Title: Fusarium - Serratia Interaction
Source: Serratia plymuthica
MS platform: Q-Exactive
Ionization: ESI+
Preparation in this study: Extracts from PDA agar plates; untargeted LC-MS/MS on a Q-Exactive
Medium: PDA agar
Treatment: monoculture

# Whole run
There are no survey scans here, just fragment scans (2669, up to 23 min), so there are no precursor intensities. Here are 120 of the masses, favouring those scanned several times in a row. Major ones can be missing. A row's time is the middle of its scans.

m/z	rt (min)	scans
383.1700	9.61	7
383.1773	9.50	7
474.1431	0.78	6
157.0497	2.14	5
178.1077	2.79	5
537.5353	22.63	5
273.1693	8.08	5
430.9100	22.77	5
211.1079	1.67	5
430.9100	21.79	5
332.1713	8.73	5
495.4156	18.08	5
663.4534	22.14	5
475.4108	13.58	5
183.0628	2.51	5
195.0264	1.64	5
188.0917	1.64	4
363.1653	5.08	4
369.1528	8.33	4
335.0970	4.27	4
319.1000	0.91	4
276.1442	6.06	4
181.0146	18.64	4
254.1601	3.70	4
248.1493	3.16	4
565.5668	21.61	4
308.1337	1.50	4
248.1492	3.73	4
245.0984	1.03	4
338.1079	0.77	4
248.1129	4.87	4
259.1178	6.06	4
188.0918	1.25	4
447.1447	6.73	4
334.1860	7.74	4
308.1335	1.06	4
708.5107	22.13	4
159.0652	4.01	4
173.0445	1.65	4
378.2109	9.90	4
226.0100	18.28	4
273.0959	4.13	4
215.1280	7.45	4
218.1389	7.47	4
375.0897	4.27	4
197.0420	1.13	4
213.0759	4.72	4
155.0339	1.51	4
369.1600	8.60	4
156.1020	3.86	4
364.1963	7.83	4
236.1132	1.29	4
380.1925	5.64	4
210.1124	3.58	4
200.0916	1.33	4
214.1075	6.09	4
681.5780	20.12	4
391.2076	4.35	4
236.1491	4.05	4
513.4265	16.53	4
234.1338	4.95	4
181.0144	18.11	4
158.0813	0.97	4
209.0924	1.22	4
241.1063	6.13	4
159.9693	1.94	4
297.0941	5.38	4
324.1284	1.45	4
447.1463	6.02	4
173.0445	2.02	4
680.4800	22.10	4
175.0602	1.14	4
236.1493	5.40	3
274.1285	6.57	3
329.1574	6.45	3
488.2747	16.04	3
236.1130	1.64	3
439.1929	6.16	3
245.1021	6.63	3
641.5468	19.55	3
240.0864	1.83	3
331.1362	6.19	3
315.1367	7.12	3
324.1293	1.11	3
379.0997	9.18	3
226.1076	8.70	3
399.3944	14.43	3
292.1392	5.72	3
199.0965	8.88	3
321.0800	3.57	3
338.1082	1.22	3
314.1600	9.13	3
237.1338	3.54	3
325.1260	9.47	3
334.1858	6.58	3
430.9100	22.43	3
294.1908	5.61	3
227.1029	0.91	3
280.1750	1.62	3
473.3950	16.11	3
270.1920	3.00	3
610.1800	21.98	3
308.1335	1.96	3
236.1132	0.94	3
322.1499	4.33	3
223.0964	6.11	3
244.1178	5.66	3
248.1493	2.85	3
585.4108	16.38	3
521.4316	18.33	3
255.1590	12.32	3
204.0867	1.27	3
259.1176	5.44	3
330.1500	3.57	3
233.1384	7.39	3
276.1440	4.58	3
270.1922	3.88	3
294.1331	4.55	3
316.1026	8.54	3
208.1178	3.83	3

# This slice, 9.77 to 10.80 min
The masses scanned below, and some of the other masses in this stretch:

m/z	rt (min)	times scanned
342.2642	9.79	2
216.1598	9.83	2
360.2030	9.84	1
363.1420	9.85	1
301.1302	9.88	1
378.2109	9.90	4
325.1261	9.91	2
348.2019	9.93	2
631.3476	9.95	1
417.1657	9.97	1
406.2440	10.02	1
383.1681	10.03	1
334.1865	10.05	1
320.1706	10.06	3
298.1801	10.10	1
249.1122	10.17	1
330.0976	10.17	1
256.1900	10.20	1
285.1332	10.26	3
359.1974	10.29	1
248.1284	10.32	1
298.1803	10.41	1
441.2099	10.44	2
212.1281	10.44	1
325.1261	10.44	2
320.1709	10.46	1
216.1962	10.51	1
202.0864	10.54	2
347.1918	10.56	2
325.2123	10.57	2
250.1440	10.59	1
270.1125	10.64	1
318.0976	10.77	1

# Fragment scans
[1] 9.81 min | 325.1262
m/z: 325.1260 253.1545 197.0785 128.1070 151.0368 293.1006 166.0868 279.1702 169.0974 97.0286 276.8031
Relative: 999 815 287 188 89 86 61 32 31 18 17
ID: Composition C14H22NaO7+; not identified further. A better scan would help confirm this.

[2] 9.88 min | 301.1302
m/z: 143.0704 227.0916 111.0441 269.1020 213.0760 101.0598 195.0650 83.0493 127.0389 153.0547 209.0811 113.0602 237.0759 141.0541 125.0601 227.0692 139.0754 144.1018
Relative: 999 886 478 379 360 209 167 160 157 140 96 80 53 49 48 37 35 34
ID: Ranked ion formulas (unconfirmed): C15H17N4O3+ 0.33. Small ions: 153.0547 C8H9O3+, 143.0704 C7H11O3+, 113.0602 C6H9O2+, 111.0441 C6H7O2+, 101.0598 C5H9O2+, 83.0493 C5H7O+.

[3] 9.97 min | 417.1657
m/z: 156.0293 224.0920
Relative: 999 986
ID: Ranked ion formulas (unconfirmed): C21H25N2O7+ 0.82. If right, neutral C21H24N2O7, [M+H]+. Assuming C21H25N2O7+: peaks explained: 224.0920 C11H14NO4+, 156.0293 C6H6NO4+.

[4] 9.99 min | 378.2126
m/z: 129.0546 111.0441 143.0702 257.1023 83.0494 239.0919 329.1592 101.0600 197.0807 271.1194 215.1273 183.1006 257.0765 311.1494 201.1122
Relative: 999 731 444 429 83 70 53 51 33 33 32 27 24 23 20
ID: Likely formula C17H28O8 ([M+NH4]+, ion C17H32NO8+). Likely class: Carboxylic acids and derivatives.
Peak formulas, by exact mass: 329.1592 C16H25O7+; 143.0702 C7H11O3+; 129.0546 C6H9O3+; 111.0441 C6H7O2+; 101.0600 C5H9O2+; 83.0494 C5H7O+

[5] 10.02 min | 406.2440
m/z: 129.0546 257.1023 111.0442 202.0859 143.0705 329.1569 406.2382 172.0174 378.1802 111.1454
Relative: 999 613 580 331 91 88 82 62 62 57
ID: Small ions: 143.0705 C7H11O3+, 111.0442 C6H7O2+.

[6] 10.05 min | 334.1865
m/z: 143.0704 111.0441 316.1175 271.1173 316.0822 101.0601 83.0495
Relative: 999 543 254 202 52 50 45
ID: Likely formula C15H24O7 ([M+NH4]+, ion C15H28NO7+).
Peak formulas, by exact mass: 271.1173 C13H19O6+; 143.0704 C7H11O3+ loss of C8H17NO4; 111.0441 C6H7O2+; 101.0601 C5H9O2+; 83.0495 C5H7O+

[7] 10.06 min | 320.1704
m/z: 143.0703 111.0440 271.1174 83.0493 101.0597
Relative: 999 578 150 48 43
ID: Composition C14H26NO7+; not identified further.
Peak formulas, by exact mass: 271.1174 C13H19O6+; 143.0703 C7H11O3+ loss of C7H15NO4; 111.0440 C6H7O2+; 101.0597 C5H9O2+; 83.0493 C5H7O+

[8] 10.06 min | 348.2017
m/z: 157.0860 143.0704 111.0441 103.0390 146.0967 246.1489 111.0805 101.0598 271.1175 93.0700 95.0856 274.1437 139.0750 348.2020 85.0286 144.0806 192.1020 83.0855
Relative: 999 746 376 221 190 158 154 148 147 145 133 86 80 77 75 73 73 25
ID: Likely formula C16H26O7 ([M+NH4]+, ion C16H30NO7+).
Peak formulas, by exact mass: 348.2020 precursor; 271.1175 C13H19O6+; 246.1489 C15H20NO2+; 157.0860 C8H13O3+ loss of C8H17NO4; 143.0704 C7H11O3+; 139.0750 C8H11O2+; 111.0805 C7H11O+; 111.0441 C6H7O2+; 103.0390 C4H7O3+; 101.0598 C5H9O2+; 95.0856 C7H11+; 93.0700 C7H9+; 85.0286 C4H5O2+

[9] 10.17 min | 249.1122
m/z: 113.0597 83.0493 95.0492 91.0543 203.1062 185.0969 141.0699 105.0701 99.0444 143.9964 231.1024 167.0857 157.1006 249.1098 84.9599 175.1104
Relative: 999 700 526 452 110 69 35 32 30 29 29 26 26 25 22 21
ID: Composition C14H17O4+; not identified further.
Peak formulas, by exact mass: 249.1098 precursor; 203.1062 C13H15O2+ loss of CH2O2; 185.0969 C13H13O+ loss of CH2O2 + H2O; 113.0597 C6H9O2+ loss of C8H8O2; 95.0492 C6H7O+ loss of C8H10O3; 91.0543 C7H7+ loss of C7H10O4; 83.0493 C5H7O+ loss of C9H10O3

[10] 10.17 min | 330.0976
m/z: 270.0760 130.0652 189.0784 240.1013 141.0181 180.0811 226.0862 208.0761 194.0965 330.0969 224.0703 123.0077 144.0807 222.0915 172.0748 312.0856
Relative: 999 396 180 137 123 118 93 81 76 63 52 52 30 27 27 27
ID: Likely formula C17H15NO6 ([M+H]+, ion C17H16NO6+).
Peak formulas, by exact mass: 330.0969 precursor; 270.0760 C15H12NO4+ loss of C2H4O2; 240.1013 C15H14NO2+ loss of C2H2O4; 226.0862 C14H12NO2+ loss of C3H4O4; 224.0703 C14H10NO2+ loss of C3H6O4; 208.0761 C14H10NO+ loss of C3H6O5; 194.0965 C14H12N+ loss of C3H4O6; 189.0784 C11H11NO2+•; 180.0811 C13H10N+ loss of C4H6O6; 141.0181 C6H5O4+ loss of C11H11NO2; 130.0652 C9H8N+

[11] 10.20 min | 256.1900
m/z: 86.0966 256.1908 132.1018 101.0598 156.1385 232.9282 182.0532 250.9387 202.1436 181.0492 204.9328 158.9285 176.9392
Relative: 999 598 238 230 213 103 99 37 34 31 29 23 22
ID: Best ion formula, uncertain: C14H26NO3+.
Peak formulas, by exact mass: 256.1908 precursor; 156.1385 C9H18NO+ loss of C5H8O2; 132.1018 C6H14NO2+ loss of C8H12O; 101.0598 C5H9O2+ loss of C9H17NO; 86.0966 C5H12N+ loss of C9H14O3

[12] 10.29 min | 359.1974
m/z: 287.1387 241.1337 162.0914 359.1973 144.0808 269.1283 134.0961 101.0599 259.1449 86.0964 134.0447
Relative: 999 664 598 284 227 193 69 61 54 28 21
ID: Ranked ion formulas (unconfirmed): C20H27N2O4+ 0.57. If right, neutral C20H26N2O4, [M+H]+. Assuming C20H27N2O4+: peaks explained: 287.1387 C16H19N2O3+, 269.1283 C16H17N2O2+, 259.1449 C15H19N2O2+, 241.1337 C15H17N2O+, 162.0914 C10H12NO+, 144.0808 C10H10N+, 134.0961 C9H12N+, 101.0599 C5H9O2+.

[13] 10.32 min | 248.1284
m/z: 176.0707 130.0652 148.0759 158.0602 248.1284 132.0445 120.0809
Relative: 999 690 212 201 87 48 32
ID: Likely formula C14H17NO3 ([M+H]+, ion C14H18NO3+).
Peak formulas, by exact mass: 248.1284 precursor; 176.0707 C10H10NO2+ loss of C4H8O; 158.0602 C10H8NO+ loss of C4H10O2; 148.0759 C9H10NO+ loss of C5H8O2; 132.0445 C8H6NO+ loss of C6H12O2; 130.0652 C9H8N+ loss of C5H10O3

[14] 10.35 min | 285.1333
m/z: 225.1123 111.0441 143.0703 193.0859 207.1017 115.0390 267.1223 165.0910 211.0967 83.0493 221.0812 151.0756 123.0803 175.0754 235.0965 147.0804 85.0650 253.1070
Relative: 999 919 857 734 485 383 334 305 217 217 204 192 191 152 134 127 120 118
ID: Composition C14H21O6+; not identified further.
Peak formulas, by exact mass: 267.1223 C14H19O5+ loss of H2O; 253.1070 C13H17O5+ loss of CH4O; 235.0965 C13H15O4+; 225.1123 C12H17O4+ loss of C2H4O2; 221.0812 C12H13O4+; 211.0967 C11H15O4+ loss of C3H6O2; 207.1017 C12H15O3+ loss of C2H6O3; 193.0859 C11H13O3+ loss of C3H8O3; 175.0754 C11H11O2+; 165.0910 C10H13O2+ loss of C4H8O4; 151.0756 C9H11O2+ loss of C5H10O4; 147.0804 C10H11O+ loss of C4H10O5; 143.0703 C7H11O3+ loss of C7H10O3; 123.0803 C8H11O+ loss of C6H10O5; 115.0390 C5H7O3+ loss of C9H14O3; 111.0441 C6H7O2+ loss of C8H14O4; 85.0650 C5H9O+; 83.0493 C5H7O+

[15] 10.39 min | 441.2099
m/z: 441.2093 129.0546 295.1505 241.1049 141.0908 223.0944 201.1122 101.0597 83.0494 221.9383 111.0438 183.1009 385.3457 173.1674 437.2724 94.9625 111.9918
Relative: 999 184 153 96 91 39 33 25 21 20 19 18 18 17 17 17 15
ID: Likely formula C20H34O9 ([M+Na]+, ion C20H34NaO9+).
Peak formulas, by exact mass: 441.2093 precursor; 295.1505 C14H24NaO5+ loss of C6H10O4; 241.1049 C10H18NaO5+; 223.0944 C10H16NaO4+; 201.1122 C10H17O4+; 183.1009 C10H15O3+; 141.0908 C8H13O2+; 129.0546 C6H9O3+; 111.0438 C6H7O2+; 101.0597 C5H9O2+; 83.0494 C5H7O+

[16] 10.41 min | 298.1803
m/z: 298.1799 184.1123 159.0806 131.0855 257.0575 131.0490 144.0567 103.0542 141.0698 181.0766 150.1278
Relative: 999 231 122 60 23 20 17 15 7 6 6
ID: Composition C19H24NO2+; not identified further.
Peak formulas, by exact mass: 298.1799 precursor; 184.1123 C13H14N+ loss of C6H10O2; 159.0806 C11H11O+ loss of C8H13NO; 131.0855 C10H11+ loss of C9H13NO2; 131.0490 C9H7O+ loss of C10H17NO; 103.0542 C8H7+ loss of C11H17NO2

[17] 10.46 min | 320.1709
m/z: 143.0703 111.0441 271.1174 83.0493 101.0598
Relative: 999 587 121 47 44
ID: [M+NH4]+ of C14H22O7; best candidate, uncertain: 6-O-(6-methoxy-6-oxohexanoyl) 1-O-methyl hexanedioate, COC(=O)CCCCC(=O)OC(=O)CCCCC(=O)OC.
Peak formulas, by exact mass: 271.1174 C13H19O6+; 143.0703 C7H11O3+ loss of C7H15NO4; 111.0441 C6H7O2+; 101.0598 C5H9O2+; 83.0493 C5H7O+
Candidates for C14H22O7 [M+NH4]+, with the chance of each: 6-O-(6-methoxy-6-oxohexanoyl) 1-O-methyl hexanedioate, COC(=O)CCCCC(=O)OC(=O)CCCCC(=O)OC 62%; 7-(6-carboxyhexanoyloxy)-7-oxoheptanoic acid, O=C(O)CCCCCC(=O)OC(=O)CCCCCC(=O)O 4%; something else 34%

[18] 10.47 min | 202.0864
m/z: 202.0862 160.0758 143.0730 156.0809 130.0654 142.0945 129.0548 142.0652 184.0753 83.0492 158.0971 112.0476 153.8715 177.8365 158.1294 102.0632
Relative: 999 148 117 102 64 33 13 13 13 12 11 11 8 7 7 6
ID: Likely formula C12H11NO2 ([M+H]+, ion C12H12NO2+).
Peak formulas, by exact mass: 202.0862 precursor; 184.0753 C12H10NO+ loss of H2O; 160.0758 C10H10NO+ loss of C2H2O; 158.0971 C11H12N+ loss of CO2; 156.0809 C11H10N+ loss of CH2O2; 143.0730 C10H9N+•; 142.0652 C10H8N+ loss of C2H4O2; 130.0654 C9H8N+ loss of C3H4O2; 83.0492 C5H7O+ loss of C7H5NO

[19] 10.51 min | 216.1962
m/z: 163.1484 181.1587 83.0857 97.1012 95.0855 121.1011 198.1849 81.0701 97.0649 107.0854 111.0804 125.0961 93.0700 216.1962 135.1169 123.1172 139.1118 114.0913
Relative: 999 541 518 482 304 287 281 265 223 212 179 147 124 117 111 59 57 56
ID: Composition C12H26NO2+; not identified further.
Peak formulas, by exact mass: 216.1962 precursor; 198.1849 C12H24NO+ loss of H2O; 181.1587 C12H21O+ loss of H2O + NH3; 163.1484 C12H19+ loss of 2 H2O + NH3; 139.1118 C9H15O+; 135.1169 C10H15+; 123.1172 C9H15+; 121.1011 C9H13+; 114.0913 C6H12NO+ loss of C6H14O; 111.0804 C7H11O+; 107.0854 C8H11+; 97.1012 C7H13+ loss of C5H13NO2; 97.0649 C6H9O+; 95.0855 C7H11+; 93.0700 C7H9+; 83.0857 C6H11+ loss of C6H15NO2; 81.0701 C6H9+

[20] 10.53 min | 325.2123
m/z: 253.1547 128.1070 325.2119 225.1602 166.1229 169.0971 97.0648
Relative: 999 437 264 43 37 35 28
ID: Likely formula C17H28N2O4 ([M+H]+, ion C17H29N2O4+).
Peak formulas, by exact mass: 325.2119 precursor; 253.1547 C13H21N2O3+ loss of C4H8O; 225.1602 C12H21N2O2+ loss of C5H8O2; 128.1070 C7H14NO+ loss of C10H15NO3

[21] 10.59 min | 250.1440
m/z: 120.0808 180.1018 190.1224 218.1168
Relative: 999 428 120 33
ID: Composition C14H20NO3+; not identified further. Likely class: Carboxylic acids and derivatives.
Peak formulas, by exact mass: 190.1224 C12H16NO+ loss of C2H4O2; 180.1018 C10H14NO2+ loss of C4H6O; 120.0808 C8H10N+ loss of C6H10O3

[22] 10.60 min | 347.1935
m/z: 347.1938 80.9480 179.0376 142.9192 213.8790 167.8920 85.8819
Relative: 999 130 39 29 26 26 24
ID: Composition C17H28N2NaO4+; not identified further. Another ion of the same compound would help confirm this.

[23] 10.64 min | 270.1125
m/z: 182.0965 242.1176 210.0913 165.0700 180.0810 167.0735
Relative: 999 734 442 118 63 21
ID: Likely formula C16H15NO3 ([M+H]+, ion C16H16NO3+).
Peak formulas, by exact mass: 242.1176 C15H16NO2+ loss of CO; 210.0913 C14H12NO+ loss of C2H4O2; 182.0965 C13H12N+ loss of C3H4O3; 180.0810 C13H10N+ loss of C3H6O3; 165.0700 C13H9+ loss of C3H7NO3

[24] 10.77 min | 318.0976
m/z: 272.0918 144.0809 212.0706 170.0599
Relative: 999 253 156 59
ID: Likely formula C16H15NO6 ([M+H]+, ion C16H16NO6+).
Peak formulas, by exact mass: 272.0918 C15H14NO4+ loss of CH2O2; 212.0706 C13H10NO2+ loss of C3H6O4; 170.0599 C11H8NO+ loss of C5H8O5; 144.0809 C10H10N+ loss of C6H6O6

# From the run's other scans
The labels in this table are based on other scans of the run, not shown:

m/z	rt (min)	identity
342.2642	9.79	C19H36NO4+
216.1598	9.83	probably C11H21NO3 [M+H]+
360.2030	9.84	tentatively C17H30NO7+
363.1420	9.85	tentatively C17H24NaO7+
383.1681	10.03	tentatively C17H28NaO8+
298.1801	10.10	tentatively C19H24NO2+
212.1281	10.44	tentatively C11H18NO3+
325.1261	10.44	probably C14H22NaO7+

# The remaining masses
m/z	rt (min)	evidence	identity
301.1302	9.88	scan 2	unlabelled
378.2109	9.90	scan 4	probably C17H28O8 [M+NH4]+
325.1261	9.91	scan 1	probably C14H22NaO7+
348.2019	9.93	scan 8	probably C16H26O7 [M+NH4]+
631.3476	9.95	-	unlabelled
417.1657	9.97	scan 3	unlabelled
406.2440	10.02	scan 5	unlabelled
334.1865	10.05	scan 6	probably C15H24O7 [M+NH4]+
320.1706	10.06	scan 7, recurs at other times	C14H26NO7+ (perhaps background, or a peak's tail)
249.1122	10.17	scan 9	C14H17O4+
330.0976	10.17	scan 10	probably C17H15NO6 [M+H]+
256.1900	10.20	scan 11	tentatively C14H26NO3+
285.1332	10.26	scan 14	C14H21O6+
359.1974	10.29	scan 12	unlabelled
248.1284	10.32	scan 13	probably C14H17NO3 [M+H]+
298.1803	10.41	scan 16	C19H24NO2+
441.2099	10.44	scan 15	probably C20H34O9 [M+Na]+
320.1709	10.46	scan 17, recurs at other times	tentatively 6-O-(6-methoxy-6-oxohexanoyl) 1-O-methyl hexanedioate, C14H22O7 [M+NH4]+ (perhaps background, or a peak's tail)
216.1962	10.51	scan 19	C12H26NO2+
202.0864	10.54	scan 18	probably C12H11NO2 [M+H]+
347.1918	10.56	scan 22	probably C17H28N2NaO4+
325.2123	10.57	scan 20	probably C17H28N2O4 [M+H]+
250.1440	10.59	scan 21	C14H20NO3+
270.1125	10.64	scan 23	probably C16H15NO3 [M+H]+
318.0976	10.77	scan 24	probably C16H15NO6 [M+H]+